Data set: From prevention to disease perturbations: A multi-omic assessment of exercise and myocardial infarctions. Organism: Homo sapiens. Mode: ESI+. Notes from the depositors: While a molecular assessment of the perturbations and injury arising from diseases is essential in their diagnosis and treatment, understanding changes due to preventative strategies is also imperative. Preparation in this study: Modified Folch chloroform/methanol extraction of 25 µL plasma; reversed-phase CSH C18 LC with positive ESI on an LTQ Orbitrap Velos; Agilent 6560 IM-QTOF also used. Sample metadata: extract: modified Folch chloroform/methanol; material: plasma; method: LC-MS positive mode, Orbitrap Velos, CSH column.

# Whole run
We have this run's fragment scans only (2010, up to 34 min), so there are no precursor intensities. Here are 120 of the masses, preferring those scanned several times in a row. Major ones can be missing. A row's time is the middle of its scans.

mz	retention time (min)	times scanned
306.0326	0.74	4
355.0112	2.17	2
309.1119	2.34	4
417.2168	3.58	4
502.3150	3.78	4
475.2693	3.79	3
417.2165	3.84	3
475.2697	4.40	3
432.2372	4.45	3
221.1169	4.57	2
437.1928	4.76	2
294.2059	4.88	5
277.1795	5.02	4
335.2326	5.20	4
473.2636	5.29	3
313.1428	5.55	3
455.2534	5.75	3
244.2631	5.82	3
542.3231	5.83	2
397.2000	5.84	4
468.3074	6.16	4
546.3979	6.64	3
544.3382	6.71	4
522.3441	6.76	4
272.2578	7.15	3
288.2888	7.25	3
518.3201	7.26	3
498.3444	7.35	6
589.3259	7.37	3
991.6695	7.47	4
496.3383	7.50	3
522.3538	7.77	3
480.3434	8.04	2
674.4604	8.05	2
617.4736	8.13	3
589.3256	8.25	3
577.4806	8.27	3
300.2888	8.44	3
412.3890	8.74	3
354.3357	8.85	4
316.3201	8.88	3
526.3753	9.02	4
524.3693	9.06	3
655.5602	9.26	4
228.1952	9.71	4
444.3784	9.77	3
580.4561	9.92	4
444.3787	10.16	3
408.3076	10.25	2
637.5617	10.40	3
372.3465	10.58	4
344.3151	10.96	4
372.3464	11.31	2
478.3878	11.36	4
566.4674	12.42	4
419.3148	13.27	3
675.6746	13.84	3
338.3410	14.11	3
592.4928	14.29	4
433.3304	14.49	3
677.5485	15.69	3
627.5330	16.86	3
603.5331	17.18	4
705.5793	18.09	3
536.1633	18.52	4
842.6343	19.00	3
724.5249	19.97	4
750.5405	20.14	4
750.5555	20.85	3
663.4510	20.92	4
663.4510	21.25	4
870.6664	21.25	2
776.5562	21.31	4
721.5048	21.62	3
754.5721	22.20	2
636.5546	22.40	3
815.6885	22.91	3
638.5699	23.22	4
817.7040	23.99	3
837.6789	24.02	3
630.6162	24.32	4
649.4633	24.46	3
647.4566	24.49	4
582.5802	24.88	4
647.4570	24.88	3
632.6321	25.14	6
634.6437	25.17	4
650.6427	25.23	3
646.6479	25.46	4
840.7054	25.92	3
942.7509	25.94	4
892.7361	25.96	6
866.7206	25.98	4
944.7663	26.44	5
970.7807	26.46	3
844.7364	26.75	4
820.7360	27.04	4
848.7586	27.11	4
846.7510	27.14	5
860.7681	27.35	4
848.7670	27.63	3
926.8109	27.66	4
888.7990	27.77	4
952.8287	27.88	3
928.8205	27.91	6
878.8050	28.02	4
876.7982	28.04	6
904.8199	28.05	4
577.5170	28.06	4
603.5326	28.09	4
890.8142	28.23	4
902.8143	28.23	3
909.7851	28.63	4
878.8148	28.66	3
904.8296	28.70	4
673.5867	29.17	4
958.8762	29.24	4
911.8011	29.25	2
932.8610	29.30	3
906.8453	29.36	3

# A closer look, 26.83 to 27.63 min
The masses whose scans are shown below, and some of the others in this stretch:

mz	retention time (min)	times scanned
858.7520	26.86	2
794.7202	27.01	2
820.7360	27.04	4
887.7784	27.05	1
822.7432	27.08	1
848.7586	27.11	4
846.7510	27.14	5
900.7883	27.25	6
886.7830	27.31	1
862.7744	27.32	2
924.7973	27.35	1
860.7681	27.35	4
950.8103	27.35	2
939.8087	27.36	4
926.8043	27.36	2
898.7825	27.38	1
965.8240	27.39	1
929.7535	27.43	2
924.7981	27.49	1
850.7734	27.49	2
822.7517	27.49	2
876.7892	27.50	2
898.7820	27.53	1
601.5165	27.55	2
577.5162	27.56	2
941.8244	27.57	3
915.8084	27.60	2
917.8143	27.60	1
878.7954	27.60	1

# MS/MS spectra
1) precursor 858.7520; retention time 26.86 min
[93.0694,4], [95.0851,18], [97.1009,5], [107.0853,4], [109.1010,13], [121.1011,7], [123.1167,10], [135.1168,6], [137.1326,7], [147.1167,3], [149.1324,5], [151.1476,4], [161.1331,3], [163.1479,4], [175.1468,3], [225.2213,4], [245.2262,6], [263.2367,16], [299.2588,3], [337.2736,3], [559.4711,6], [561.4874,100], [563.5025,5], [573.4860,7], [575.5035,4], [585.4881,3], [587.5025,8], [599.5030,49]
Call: Lipid: TG 51:4 (C54H96O6, [M+NH4]+).
Fragment ions:
  599.5030 C39H67O4+
  587.5025 C38H67O4+
  573.4860 C37H65O4+
  563.5025 C36H67O4+
  561.4874 C36H65O4+
  559.4711 C36H63O4+
  263.2367 C18H31O+
  245.2262 C18H29+
  149.1324 C11H17+
  137.1326 C10H17+
  135.1168 C10H15+
  123.1167 C9H15+
  121.1011 C9H13+
  109.1010 C8H13+
  97.1009 C7H13+
  95.0851 C7H11+

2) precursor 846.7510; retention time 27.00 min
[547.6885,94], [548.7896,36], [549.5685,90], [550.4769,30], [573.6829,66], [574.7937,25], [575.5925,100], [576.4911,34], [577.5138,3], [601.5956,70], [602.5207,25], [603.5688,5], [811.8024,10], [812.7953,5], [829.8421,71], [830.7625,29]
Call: Ion formula probably C53H100NO6+.

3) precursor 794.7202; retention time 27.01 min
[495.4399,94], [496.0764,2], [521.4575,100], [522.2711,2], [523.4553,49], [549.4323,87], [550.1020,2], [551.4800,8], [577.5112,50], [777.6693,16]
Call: Likely formula C49H92O6 ([M+NH4]+, ion C49H96NO6+).

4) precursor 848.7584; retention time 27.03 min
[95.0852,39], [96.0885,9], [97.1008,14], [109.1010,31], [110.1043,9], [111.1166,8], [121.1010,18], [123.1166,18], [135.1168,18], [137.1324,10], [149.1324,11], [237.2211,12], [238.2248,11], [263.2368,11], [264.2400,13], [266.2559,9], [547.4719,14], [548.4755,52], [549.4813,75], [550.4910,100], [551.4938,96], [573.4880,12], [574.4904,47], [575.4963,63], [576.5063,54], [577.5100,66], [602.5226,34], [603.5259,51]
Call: Composition C53H100NO6+; not identified further. The selected precursor is its M+2 isotope peak.

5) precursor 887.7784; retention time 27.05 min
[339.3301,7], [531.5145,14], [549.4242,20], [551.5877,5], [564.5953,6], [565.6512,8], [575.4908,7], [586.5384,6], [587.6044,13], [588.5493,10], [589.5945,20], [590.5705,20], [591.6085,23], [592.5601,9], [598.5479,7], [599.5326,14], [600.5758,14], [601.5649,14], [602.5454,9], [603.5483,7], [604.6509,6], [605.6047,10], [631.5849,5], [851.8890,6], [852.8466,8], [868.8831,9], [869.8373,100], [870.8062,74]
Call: Ion formula probably C55H103N2O6+. Another ion of the same compound would help confirm this.

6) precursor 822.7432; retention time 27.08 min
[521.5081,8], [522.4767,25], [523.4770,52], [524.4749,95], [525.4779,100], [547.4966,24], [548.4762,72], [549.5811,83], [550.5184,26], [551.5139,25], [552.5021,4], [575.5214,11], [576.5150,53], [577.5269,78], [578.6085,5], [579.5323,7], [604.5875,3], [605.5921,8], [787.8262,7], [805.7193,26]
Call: Ion formula probably C51H98NO6+. The selected precursor is its M+2 isotope peak.

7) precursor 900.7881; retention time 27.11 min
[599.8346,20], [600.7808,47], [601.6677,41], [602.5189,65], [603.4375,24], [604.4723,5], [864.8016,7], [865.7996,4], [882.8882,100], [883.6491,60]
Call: Composition C57H104NO6+; not identified further. The selected precursor is its M+2 isotope peak.

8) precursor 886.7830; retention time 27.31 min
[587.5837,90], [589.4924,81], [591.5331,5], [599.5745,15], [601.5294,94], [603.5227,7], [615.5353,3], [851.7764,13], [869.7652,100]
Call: Ion formula probably C56H104NO6+.

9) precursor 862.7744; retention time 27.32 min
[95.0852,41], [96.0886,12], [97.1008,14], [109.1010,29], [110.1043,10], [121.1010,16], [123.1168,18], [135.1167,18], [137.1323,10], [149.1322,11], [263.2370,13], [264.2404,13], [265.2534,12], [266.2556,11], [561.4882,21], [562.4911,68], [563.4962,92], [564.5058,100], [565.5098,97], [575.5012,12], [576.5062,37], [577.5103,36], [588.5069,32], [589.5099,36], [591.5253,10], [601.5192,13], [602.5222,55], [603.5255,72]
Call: Composition C54H102NO6+; not identified further. The selected precursor is its M+2 isotope peak.

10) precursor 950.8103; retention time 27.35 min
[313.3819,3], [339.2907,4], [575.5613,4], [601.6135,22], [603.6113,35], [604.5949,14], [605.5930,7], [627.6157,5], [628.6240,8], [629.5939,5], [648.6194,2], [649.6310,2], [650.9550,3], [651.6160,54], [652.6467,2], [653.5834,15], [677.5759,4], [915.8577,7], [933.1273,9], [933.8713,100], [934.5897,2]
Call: Ion formula probably C61H108NO6+. A better scan would help confirm this.

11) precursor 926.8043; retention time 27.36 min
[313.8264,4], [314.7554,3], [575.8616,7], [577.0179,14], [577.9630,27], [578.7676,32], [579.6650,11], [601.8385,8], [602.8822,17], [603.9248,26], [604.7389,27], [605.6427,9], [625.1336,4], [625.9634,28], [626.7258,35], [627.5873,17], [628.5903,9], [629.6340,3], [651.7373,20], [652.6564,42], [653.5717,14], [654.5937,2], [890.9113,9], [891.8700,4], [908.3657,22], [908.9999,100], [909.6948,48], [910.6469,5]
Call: Ion formula probably C59H106NO6+. The selected precursor is its M+2 isotope peak.

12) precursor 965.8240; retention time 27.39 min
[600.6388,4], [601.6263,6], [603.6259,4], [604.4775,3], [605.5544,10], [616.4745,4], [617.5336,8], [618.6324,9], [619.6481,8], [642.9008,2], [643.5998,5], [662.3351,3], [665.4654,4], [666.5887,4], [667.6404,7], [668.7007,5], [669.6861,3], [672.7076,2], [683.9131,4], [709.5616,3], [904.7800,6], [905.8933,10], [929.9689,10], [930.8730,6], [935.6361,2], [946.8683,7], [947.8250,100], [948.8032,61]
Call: Ion formula probably C61H109N2O6+. Another ion of the same compound would help confirm this.

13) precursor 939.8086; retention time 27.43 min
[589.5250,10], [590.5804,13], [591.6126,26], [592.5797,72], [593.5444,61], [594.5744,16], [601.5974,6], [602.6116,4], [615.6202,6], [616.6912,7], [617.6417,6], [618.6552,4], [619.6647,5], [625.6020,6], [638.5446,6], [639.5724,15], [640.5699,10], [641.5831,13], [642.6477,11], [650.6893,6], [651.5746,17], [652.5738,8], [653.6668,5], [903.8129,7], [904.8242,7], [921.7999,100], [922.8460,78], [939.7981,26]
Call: Ion formula probably C59H107N2O6+. Another ion of the same compound would help confirm this.
Fragment ions:
  921.7999 C59H105N2O5+ (H2O lost)
  641.5831 C38H77N2O5+
  639.5724 C43H75O3+
  625.6020 C42H77N2O+
  618.6552 C42H84NO+
  615.6202 C41H79N2O+
  594.5744 C42H74O+•
  592.5797 C42H74N+

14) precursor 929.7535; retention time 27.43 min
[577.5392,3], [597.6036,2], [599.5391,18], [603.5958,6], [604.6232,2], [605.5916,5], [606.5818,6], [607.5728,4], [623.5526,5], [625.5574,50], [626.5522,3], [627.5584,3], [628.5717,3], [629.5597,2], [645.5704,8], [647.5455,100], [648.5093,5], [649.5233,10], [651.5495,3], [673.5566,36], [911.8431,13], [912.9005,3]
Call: Composition C59H102NaO6+; not identified further. A better scan would help confirm this.

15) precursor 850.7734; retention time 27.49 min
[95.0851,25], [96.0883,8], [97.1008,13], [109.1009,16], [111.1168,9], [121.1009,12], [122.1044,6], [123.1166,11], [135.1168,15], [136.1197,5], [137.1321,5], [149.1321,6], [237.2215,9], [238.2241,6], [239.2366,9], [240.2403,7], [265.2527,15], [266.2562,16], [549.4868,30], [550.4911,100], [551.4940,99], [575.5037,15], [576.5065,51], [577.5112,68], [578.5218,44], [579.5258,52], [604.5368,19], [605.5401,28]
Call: Ion formula probably C53H102NO6+. The selected precursor is its M+2 isotope peak.

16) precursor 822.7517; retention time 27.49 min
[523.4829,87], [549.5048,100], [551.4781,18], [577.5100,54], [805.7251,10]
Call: Composition C51H100NO6+; not identified further. A better scan would help confirm this.

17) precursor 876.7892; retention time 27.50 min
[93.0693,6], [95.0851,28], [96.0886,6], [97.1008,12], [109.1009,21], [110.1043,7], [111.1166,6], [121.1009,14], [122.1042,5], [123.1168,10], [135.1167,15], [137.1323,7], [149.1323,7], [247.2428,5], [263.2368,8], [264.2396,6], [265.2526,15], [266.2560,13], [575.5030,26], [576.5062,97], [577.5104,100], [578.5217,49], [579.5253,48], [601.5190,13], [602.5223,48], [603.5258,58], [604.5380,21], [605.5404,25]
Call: Composition C55H104NO6+; not identified further. The selected precursor is its M+2 isotope peak.

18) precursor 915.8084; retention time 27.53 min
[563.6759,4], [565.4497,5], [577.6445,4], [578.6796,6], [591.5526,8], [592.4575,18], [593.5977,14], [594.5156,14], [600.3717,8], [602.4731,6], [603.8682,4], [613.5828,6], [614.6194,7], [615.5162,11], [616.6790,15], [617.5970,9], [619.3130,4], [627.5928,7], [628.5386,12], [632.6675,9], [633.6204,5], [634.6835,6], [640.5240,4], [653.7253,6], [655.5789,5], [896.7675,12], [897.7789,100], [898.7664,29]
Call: Ion formula probably C57H107N2O6+. Another ion of the same compound would help confirm this.
Fragment ions:
  897.7789 C57H103NO6+•
  655.5789 C42H75N2O3+
  634.6835 C43H88NO+
  632.6675 C43H86NO+
  627.5928 C39H79O5+
  617.5970 C40H77N2O2+
  593.5977 C38H77N2O2+
  592.4575 C35H62NO6+

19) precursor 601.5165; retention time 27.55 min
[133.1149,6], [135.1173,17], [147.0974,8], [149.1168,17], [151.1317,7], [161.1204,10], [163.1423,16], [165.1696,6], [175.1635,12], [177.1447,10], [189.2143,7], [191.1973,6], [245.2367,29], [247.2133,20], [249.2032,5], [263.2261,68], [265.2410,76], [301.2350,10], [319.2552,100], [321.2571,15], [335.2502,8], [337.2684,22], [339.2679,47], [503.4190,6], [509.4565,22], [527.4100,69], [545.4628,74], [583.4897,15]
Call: Ion formula probably C39H69O4+. A better scan would help confirm this. Much of the strong signal is not assigned to this ion.

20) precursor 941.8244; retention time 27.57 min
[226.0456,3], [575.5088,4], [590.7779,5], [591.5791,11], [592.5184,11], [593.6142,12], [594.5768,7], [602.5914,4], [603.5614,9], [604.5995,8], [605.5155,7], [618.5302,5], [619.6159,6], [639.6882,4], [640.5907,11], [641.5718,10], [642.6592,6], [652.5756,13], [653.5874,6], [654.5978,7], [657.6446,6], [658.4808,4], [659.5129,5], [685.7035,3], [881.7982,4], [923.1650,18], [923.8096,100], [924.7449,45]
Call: Ion formula probably C59H109N2O6+. Another ion of the same compound would help confirm this.

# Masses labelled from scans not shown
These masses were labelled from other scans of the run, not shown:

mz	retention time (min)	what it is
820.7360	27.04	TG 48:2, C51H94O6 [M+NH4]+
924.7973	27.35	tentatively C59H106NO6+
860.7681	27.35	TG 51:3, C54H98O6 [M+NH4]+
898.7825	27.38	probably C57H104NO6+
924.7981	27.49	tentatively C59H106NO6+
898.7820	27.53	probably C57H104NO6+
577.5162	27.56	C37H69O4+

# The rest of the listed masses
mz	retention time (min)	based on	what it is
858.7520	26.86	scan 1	TG 51:4, C54H96O6 [M+NH4]+
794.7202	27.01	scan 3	probably C49H92O6 [M+NH4]+
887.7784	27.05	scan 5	tentatively C55H103N2O6+
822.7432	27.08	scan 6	perhaps an isotope peak of C51H98NO6+
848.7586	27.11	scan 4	perhaps an isotope peak of C53H100NO6+
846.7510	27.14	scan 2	tentatively C53H100NO6+
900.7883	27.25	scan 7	perhaps an isotope peak of C57H104NO6+
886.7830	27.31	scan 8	tentatively C56H104NO6+
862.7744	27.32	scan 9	perhaps an isotope peak of C54H102NO6+
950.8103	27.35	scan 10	tentatively C61H108NO6+
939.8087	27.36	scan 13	tentatively C59H107N2O6+
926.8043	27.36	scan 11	perhaps an isotope peak of C59H106NO6+
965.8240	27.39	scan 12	tentatively C61H109N2O6+
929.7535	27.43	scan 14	probably C59H102NaO6+
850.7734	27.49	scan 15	perhaps an isotope peak of C53H102NO6+
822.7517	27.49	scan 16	probably C51H100NO6+
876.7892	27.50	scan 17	perhaps an isotope peak of C55H104NO6+
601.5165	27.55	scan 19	tentatively C39H69O4+ (the spectrum may be mixed)
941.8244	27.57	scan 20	tentatively C59H109N2O6+
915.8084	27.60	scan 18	tentatively C57H107N2O6+
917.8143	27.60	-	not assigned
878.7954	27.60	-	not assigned